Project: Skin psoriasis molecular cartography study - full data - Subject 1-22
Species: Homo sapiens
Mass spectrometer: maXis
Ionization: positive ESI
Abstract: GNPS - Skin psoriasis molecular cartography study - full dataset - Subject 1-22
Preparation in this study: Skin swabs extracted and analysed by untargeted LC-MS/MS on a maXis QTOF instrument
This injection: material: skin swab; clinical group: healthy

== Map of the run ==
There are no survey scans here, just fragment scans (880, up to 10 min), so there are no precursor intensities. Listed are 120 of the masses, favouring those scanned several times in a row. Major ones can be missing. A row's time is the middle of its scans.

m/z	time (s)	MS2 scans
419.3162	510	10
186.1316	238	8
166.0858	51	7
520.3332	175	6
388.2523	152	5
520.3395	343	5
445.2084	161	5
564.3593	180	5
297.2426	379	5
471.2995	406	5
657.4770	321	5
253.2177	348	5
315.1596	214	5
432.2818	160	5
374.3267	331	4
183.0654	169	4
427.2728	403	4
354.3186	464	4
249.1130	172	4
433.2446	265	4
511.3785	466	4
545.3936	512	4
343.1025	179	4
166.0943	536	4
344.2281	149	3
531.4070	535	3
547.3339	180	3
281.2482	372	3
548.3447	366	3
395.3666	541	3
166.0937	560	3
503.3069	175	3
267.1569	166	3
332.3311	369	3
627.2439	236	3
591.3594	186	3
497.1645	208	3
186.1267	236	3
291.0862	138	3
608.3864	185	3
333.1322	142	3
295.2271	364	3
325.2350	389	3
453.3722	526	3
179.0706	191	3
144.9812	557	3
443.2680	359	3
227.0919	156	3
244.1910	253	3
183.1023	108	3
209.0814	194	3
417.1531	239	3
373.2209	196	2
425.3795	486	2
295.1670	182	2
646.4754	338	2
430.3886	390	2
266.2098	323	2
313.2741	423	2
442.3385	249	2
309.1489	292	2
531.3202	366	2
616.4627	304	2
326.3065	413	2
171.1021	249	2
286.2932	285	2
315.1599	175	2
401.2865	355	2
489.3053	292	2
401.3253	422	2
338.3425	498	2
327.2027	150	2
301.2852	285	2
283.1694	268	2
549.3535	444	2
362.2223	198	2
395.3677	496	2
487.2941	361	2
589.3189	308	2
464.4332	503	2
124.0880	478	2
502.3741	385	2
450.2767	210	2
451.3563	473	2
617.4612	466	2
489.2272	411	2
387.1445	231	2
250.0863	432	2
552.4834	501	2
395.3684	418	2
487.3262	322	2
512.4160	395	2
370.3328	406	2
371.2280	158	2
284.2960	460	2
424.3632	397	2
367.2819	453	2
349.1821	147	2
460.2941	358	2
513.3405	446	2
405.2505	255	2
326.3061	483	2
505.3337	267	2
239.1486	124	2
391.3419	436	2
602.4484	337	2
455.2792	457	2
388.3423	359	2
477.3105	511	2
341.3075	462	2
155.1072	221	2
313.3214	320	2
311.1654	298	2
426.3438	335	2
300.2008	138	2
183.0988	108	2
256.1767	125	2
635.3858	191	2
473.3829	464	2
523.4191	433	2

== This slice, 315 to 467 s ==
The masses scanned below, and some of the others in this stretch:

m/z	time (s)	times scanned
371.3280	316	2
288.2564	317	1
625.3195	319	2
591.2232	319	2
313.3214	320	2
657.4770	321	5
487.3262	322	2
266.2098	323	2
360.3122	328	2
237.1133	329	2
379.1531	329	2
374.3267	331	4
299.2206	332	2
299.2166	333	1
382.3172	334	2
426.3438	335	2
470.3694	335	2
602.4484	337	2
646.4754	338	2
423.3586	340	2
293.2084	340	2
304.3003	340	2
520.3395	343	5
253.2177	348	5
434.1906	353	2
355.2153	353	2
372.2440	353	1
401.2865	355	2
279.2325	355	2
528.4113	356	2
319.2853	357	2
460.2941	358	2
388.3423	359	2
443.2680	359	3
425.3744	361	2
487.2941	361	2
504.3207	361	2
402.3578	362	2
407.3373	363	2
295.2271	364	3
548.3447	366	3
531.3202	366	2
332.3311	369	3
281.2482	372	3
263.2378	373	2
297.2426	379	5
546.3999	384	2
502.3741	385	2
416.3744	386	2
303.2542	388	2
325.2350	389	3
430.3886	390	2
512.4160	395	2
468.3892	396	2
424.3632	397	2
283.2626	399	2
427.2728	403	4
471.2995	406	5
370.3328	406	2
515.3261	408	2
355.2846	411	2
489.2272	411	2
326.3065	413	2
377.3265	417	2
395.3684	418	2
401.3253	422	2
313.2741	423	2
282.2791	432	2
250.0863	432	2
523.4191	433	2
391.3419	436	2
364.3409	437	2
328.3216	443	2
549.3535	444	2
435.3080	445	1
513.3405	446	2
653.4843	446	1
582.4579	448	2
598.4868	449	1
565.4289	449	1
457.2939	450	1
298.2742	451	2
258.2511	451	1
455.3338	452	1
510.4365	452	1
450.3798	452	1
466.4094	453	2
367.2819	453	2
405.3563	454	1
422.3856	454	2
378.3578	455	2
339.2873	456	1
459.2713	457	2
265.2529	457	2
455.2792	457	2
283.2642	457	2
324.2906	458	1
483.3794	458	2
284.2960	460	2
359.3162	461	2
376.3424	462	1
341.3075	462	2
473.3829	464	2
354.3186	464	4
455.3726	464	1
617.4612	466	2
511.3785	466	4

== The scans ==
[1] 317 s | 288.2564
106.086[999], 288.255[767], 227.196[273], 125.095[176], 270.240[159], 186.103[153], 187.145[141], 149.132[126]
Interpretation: No formula scored well. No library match.

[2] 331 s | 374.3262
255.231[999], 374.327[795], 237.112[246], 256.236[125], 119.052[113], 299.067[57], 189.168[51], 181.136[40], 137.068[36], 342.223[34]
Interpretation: Tentative composition C21H44NO4+. This scan alone may not settle the call.
Peak assignments:
- 255.231 C16H31O2+
- 374.327 C21H44NO4+ precursor

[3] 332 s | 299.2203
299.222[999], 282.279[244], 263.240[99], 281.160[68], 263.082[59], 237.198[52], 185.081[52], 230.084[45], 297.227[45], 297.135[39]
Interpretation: Tentative composition C17H31O4+. This scan alone may not settle the call.

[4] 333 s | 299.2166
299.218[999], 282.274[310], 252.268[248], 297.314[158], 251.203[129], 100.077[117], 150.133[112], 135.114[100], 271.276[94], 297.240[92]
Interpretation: Tentative composition C15H32NaO4+. Another ion of the same compound would help confirm this.

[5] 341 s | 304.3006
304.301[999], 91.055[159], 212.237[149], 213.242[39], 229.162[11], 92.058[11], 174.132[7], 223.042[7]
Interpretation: [M]+ of C21H38N: Benzododecinium, CCCCCCCCCCCC[N+](C)(C)Cc1ccccc1, or an isomer much like it. Likely class: Benzene and substituted derivatives.
Peak assignments:
- 91.055 C7H7+
- 212.237 C14H30N+ loss of C7H8
- 304.301 C21H38N+ precursor

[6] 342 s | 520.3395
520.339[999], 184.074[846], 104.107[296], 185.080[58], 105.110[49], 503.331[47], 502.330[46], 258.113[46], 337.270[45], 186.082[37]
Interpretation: Lipid: LPC 18:2 (C26H50NO7P, [M+H]+).
Peak assignments:
- 104.107 C5H14NO+
- 258.113 C15H16NO3+
- 502.330 C26H49NO6P+ loss of H2O
- 520.339 C26H51NO7P+ precursor

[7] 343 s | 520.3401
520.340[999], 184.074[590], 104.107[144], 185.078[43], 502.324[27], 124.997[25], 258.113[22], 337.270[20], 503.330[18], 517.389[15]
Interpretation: lysophosphatidylcholine; LPC 18:2; C26H50NO7P; [M+H]+.
Peak assignments:
- 104.107 C5H14NO+
- 520.340 C26H51NO7P+ precursor

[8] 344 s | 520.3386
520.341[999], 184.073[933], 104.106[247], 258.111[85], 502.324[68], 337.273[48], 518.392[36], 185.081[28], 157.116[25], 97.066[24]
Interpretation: lysophosphatidylcholine; LPC 18:2; C26H50NO7P; [M+H]+.
Peak assignments:
- 104.106 C5H14NO+
- 184.073 C5H15NO4P+
- 337.273 C21H37O3+
- 520.341 C26H51NO7P+ precursor

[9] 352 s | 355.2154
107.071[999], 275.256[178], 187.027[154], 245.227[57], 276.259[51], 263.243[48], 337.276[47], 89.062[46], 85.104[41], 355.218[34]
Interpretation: [M+H]+ of C16H34O6S; probably 2-(2-dodecoxyethoxy)ethyl hydrogen sulfate, CCCCCCCCCCCCOCCOCCOS(=O)(=O)O or a near isomer.
Peak assignments:
- 107.071 C4H11O3+
- 187.027 C4H11O6S+
- 275.256 C16H35O3+ loss of SO3
- 355.218 C16H35O6S+ precursor

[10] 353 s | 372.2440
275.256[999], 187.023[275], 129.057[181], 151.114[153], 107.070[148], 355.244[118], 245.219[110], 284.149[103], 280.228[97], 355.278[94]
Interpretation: Elutes with scan 9, and the two masses fit one molecule, C16H34O6S, as [M+H]+ there and [M+NH4]+ here. Tentatively 2-(2-dodecoxyethoxy)ethyl hydrogen sulfate, CCCCCCCCCCCCOCCOCCOS(=O)(=O)O or a related isomer (C16H34O6S, [M+NH4]+). This scan alone may not settle the call.
Peak assignments:
- 107.070 C4H11O3+
- 275.256 C16H35O3+ loss of H3NO3S

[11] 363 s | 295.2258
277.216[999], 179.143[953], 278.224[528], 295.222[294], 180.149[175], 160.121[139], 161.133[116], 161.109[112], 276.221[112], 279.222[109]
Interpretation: Likely formula C18H30O3 ([M+H]+, ion C18H31O3+).
Peak assignments:
- 161.133 C12H17+
- 179.143 C12H19O+
- 277.216 C18H29O2+ loss of H2O
- 278.224 C18H30O2+•

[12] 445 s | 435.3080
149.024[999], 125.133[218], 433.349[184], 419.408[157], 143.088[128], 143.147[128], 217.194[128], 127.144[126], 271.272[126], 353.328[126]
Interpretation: Tentative composition C26H43O5+. This scan alone may not settle the call.
Peak assignments:
- 125.133 C9H17+
- 149.024 C8H5O3+
- 217.194 C16H25+

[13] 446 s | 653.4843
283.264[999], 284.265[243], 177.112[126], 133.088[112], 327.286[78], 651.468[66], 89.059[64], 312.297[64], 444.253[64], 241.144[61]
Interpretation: Tentative composition C34H69O11+.
Peak assignments:
- 89.059 C4H9O2+
- 177.112 C8H17O4+
- 241.144 C13H21O4+
- 283.264 C18H35O2+

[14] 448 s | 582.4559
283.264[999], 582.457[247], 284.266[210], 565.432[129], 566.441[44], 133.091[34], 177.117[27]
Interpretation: [M+NH4]+ of C30H60O9; probably CCCCCCCCCCCCCCCC(=O)OCCOCCOCCOCCOCCOCCOCCO or a near isomer.
Peak assignments:
- 283.264 C18H35O2+
- 565.432 C30H61O9+ loss of NH3
- 582.457 C30H64NO9+ precursor

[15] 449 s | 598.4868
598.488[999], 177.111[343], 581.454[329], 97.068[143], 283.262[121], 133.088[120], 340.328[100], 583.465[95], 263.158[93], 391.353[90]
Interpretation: Tentative composition C31H68NO9+. This scan alone may not settle the call.

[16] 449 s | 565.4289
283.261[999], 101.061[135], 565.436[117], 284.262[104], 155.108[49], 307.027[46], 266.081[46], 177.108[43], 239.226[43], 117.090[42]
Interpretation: Elutes with scan 14, and together they fit one molecule, C30H60O9, as [M+NH4]+ there and [M+H]+ here. That would make the ion C30H61O9+.
Peak assignments:
- 117.090 C6H13O2+
- 155.108 C9H15O2+
- 283.261 C18H35O2+
- 565.436 C30H61O9+ precursor
Possible structures for C30H60O9 [M+H]+ (probability):
- C=C(COCCOCCOCCOCCOCCOCCO)OCOCCCCCCCCCCCCCC 0.10
- CCCCCCCCCCCCCCCC(=O)OCCOCCOCCOCCOCCOCCOCCO 0.06
- not listed 0.84

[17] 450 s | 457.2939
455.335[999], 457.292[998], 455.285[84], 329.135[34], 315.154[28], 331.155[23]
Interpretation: Tentative composition C26H42NaO5+. Another ion of the same compound would help confirm this.

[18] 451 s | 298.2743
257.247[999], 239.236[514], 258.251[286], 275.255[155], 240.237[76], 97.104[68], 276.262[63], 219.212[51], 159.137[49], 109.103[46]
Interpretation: The ion is C18H36NO2+. This scan alone may not settle the call.
Peak assignments:
- 159.137 C9H19O2+
- 219.212 C16H27+
- 239.236 C16H31O+ loss of C2H5NO
- 257.247 C16H33O2+ loss of C2H3N

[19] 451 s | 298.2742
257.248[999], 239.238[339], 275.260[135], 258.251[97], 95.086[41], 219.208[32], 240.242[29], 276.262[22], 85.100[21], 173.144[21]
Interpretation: The ion is C18H36NO2+.
Peak assignments:
- 95.086 C7H11+
- 239.238 C16H31O+ loss of C2H5NO
- 257.248 C16H33O2+ loss of C2H3N

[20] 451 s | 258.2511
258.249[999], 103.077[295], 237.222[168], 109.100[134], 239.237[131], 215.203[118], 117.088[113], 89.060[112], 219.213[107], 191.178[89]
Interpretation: No formula scored well. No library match.

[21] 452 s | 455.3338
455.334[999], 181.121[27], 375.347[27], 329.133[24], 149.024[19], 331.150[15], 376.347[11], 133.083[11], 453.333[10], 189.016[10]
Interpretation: Tentative composition C24H48NaO6+. Another ion of the same compound would help confirm this.

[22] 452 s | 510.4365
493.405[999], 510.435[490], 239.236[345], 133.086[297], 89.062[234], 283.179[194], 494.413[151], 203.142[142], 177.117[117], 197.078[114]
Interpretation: The ion is C27H60NO7+. This scan alone may not settle the call.

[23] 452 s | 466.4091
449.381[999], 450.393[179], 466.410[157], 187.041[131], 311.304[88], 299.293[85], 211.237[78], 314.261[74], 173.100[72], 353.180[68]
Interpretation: Likely formula C25H52O6 ([M+NH4]+, ion C25H56NO6+). This scan alone may not settle the call.
Peak assignments:
- 449.381 C25H53O6+ loss of NH3
- 466.410 C25H56NO6+ precursor
Possible structures for C25H52O6 [M+NH4]+ (probability):
- CCCCCCCCCCCCCCCOCCOCCOCCOCCOCCO 0.35
- CC(C)CCCC(C)CCCC(C)CCOCCOCCOCCOCCOCCO 0.03
- not listed 0.62

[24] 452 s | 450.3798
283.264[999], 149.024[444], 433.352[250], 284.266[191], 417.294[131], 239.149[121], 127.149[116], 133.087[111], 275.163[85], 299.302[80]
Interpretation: Tentative composition C24H52NO6+. Some main peaks are unassigned, so the spectrum may be mixed.

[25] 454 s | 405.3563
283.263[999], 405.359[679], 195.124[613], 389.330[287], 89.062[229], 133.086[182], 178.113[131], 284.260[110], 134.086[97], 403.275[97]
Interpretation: The ion is C23H49O5+. This scan alone may not settle the call.

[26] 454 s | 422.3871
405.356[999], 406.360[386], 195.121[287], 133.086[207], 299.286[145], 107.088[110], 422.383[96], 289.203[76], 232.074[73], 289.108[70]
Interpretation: Tentative composition C23H52NO5+. This scan alone may not settle the call.
Peak assignments:
- 195.121 C8H19O5+
- 405.356 C23H49O5+ loss of NH3
- 422.383 C23H52NO5+ precursor
Possible structures for C23H48O5 [M+NH4]+ (probability):
- 2-[2-[2-(2-pentadecoxyethoxy)ethoxy]ethoxy]ethanol, CCCCCCCCCCCCCCCOCCOCCOCCOCCO 0.24
- not listed 0.76

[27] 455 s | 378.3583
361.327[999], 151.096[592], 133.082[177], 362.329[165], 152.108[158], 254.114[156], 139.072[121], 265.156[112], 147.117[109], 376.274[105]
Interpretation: The ion is C21H48NO4+. This scan alone may not settle the call.

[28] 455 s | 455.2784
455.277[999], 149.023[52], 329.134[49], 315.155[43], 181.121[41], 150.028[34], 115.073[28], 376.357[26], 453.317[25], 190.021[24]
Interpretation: Tentative composition C26H40NaO5+. Another ion of the same compound would help confirm this.

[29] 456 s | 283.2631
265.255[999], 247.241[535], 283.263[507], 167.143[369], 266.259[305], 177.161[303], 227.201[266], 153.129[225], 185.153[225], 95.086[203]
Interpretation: The ion is C18H35O2+. This scan alone may not settle the call.

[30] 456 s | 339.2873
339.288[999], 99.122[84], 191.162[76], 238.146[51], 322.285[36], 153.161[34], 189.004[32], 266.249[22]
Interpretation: Tentative composition C21H39O3+. This scan alone may not settle the call.

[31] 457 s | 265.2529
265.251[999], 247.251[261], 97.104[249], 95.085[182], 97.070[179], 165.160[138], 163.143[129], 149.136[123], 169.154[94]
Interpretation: The ion is C18H33O+. This scan alone may not settle the call.

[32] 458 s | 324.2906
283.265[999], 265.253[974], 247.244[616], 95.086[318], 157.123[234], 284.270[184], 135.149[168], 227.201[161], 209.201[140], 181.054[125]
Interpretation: The ion is C20H38NO2+. This scan alone may not settle the call.

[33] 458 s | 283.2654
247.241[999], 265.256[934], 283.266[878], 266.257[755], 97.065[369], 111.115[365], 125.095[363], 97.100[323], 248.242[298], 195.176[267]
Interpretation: Mass differences fit H2O to 265.256. No formula scored well. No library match.

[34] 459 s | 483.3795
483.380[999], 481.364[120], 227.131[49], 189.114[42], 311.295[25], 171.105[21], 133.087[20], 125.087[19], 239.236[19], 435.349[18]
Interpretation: Tentative formulas, best first: C27H51N2O5+ 0.39. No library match.

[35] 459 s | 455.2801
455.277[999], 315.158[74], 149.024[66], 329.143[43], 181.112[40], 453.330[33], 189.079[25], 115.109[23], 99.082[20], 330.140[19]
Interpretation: By mass alone: 99.082 C6H11O+. No formula scored well. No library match.

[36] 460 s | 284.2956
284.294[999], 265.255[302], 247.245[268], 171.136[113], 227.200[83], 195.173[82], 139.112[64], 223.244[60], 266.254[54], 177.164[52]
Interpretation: The ion is C18H38NO+. This scan alone may not settle the call.

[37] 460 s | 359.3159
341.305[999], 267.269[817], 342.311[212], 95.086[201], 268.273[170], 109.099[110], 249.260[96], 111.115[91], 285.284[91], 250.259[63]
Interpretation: A weak lead: MG 18:0, C21H42O4, [M+H]+. This scan alone may not settle the call.
Peak assignments:
- 95.086 C7H11+
- 267.269 C18H35O+ loss of C3H8O3
- 341.305 C21H41O3+ loss of H2O

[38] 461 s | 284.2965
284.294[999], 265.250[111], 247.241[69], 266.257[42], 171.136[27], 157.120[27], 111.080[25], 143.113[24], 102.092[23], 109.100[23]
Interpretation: The ion is C18H38NO+. This scan alone may not settle the call.

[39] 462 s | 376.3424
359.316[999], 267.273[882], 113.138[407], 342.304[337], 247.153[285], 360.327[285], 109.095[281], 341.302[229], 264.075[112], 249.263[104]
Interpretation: Elutes with scan 37, and the two masses fit one molecule, C21H42O4, as [M+H]+ there and [M+NH4]+ here. A weak lead: MG 18:0, C21H42O4, [M+NH4]+. Some main peaks are unassigned, so the spectrum may be mixed.

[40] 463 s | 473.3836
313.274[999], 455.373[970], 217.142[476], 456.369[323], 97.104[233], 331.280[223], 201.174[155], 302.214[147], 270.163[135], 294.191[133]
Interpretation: Tentative composition C27H53O6+.
Peak assignments:
- 217.142 C11H21O4+
- 313.274 C19H37O3+
- 455.373 C27H51O5+ loss of H2O

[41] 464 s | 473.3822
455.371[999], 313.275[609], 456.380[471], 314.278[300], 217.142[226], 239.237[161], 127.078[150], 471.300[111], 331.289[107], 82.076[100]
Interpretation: Tentative composition C27H53O6+. This scan alone may not settle the call.
Peak assignments:
- 217.142 C11H21O4+
- 239.237 C16H31O+
- 313.275 C19H37O3+
- 455.371 C27H51O5+ loss of H2O

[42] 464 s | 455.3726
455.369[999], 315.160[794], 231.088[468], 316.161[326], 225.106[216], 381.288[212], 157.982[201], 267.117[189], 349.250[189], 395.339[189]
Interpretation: Tentative composition C27H51O5+. Another ion of the same compound would help confirm this.

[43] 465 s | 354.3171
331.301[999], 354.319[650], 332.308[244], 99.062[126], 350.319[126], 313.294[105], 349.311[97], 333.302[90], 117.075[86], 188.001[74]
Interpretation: No formula scored well. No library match.

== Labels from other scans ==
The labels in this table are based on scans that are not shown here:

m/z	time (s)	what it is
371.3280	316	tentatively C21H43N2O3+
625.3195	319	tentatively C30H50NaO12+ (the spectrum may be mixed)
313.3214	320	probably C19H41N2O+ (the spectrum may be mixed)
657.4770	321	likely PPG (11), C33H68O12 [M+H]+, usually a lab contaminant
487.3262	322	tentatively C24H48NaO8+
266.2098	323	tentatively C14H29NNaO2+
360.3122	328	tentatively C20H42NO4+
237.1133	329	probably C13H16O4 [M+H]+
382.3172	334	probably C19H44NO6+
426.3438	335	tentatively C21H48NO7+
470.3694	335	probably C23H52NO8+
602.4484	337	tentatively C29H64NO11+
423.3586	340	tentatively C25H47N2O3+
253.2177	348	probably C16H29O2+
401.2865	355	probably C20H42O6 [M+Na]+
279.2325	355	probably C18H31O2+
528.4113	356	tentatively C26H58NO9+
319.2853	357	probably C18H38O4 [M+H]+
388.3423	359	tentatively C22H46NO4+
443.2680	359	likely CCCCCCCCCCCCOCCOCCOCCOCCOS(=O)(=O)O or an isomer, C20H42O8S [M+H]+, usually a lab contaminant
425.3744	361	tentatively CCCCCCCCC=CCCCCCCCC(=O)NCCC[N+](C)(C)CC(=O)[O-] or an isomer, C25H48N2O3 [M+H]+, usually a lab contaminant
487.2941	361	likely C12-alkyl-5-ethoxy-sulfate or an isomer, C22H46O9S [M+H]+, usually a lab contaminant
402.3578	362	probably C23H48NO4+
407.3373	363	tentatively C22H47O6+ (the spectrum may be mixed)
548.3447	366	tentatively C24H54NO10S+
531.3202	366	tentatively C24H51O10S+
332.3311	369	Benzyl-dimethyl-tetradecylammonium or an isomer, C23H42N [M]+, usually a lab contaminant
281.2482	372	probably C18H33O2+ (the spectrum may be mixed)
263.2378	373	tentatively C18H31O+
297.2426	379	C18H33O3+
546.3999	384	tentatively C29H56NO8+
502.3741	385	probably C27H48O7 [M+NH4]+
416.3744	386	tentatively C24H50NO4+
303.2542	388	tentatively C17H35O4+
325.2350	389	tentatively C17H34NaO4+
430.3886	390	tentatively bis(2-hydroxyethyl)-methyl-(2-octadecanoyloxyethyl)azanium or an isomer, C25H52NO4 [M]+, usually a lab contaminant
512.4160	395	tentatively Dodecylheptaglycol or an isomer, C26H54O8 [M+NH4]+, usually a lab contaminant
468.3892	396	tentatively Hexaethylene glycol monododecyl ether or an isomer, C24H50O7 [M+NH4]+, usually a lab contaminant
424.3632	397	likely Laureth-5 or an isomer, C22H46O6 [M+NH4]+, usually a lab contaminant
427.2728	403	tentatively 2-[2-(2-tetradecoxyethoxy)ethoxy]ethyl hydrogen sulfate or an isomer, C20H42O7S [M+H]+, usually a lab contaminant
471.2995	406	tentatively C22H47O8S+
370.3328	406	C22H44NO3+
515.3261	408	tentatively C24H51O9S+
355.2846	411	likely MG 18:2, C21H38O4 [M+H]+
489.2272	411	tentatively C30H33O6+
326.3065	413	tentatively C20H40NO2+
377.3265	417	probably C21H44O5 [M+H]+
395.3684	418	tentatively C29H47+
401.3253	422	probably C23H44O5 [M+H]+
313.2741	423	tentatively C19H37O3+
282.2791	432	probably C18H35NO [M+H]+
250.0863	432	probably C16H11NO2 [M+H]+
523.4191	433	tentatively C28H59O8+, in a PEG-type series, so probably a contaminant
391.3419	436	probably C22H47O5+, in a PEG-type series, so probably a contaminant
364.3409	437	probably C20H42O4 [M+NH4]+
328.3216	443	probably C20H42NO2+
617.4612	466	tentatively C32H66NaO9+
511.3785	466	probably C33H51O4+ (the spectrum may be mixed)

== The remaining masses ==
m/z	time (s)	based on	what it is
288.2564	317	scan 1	unassigned
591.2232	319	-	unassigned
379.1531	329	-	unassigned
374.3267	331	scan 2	tentatively C21H44NO4+
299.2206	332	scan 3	tentatively C17H31O4+
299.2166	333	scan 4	tentatively C15H32NaO4+
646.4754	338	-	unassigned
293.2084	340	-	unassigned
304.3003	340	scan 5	Benzododecinium or an isomer, C21H38N [M]+, usually a lab contaminant
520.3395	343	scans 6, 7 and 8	LPC 18:2, C26H50NO7P [M+H]+
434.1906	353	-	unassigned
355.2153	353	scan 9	likely 2-(2-dodecoxyethoxy)ethyl hydrogen sulfate or an isomer, C16H34O6S [M+H]+, usually a lab contaminant
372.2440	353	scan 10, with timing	probably [M+NH4]+ of the molecule that gives 355.2153 (likely 2-(2-dodecoxyethoxy)ethyl hydrogen sulfate or an isomer), usually a lab contaminant
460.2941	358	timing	probably [M+NH4]+ of the molecule that gives 443.2680 (likely CCCCCCCCCCCCOCCOCCOCCOCCOS(=O)(=O)O or an isomer), usually a lab contaminant
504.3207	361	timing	probably [M+NH4]+ of the molecule that gives 487.2941 (likely C12-alkyl-5-ethoxy-sulfate or an isomer), usually a lab contaminant
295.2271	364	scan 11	probably C18H30O3 [M+H]+
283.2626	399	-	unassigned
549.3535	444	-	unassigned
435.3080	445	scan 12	tentatively C26H43O5+
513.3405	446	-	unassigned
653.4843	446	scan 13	tentatively C34H69O11+
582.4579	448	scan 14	likely CCCCCCCCCCCCCCCC(=O)OCCOCCOCCOCCOCCOCCOCCO or an isomer, C30H60O9 [M+NH4]+, usually a lab contaminant
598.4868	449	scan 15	tentatively C31H68NO9+
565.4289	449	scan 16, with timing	probably [M+H]+ of the molecule that gives 582.4579 (likely CCCCCCCCCCCCCCCC(=O)OCCOCCOCCOCCOCCOCCOCCO or an isomer), usually a lab contaminant
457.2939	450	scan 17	tentatively C26H42NaO5+
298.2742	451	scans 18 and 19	probably C18H36NO2+
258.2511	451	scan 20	unassigned
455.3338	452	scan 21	tentatively C24H48NaO6+
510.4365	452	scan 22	probably C27H60NO7+
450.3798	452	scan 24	tentatively C24H52NO6+ (the spectrum may be mixed)
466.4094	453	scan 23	probably C25H52O6 [M+NH4]+
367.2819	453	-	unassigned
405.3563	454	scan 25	probably C23H49O5+
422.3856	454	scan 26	tentatively C23H52NO5+
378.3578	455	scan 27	probably C21H48NO4+
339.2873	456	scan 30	tentatively C21H39O3+
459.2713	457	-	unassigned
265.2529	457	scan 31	probably C18H33O+
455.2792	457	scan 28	tentatively C26H40NaO5+
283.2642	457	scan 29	probably C18H35O2+
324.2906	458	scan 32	probably C20H38NO2+
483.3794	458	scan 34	unassigned
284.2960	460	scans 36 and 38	probably C18H38NO+
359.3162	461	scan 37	tentatively MG 18:0, C21H42O4 [M+H]+
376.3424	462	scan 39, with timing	probably [M+NH4]+ of the molecule that gives 359.3162 (tentatively MG 18:0)
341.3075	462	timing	probably [M+H-H2O]+ of the molecule that gives 359.3162 (tentatively MG 18:0)
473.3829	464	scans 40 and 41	tentatively C27H53O6+
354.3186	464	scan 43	unassigned
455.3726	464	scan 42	tentatively C27H51O5+

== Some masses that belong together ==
- At 353 s, 2 masses probably come from one molecule, likely 2-(2-dodecoxyethoxy)ethyl hydrogen sulfate or an isomer (C16H34O6S), usually a lab contaminant: 355.2153 [M+H]+ and 372.2440 [M+NH4]+.
- At 359 s, 2 masses probably come from one molecule, likely CCCCCCCCCCCCOCCOCCOCCOCCOS(=O)(=O)O or an isomer (C20H42O8S), usually a lab contaminant: 443.2680 [M+H]+ and 460.2941 [M+NH4]+.
- At 361 s, 2 masses probably come from one molecule, likely C12-alkyl-5-ethoxy-sulfate or an isomer (C22H46O9S), usually a lab contaminant: 487.2941 [M+H]+ and 504.3207 [M+NH4]+.
- At 448 s, 2 masses probably come from one molecule, likely CCCCCCCCCCCCCCCC(=O)OCCOCCOCCOCCOCCOCCOCCO or an isomer (C30H60O9), usually a lab contaminant: 582.4579 [M+NH4]+ and 565.4289 [M+H]+.
- At 461 s, 3 masses probably come from one molecule, tentatively MG 18:0 (C21H42O4): 359.3162 [M+H]+, 376.3424 [M+NH4]+ and 341.3075 [M+H-H2O]+.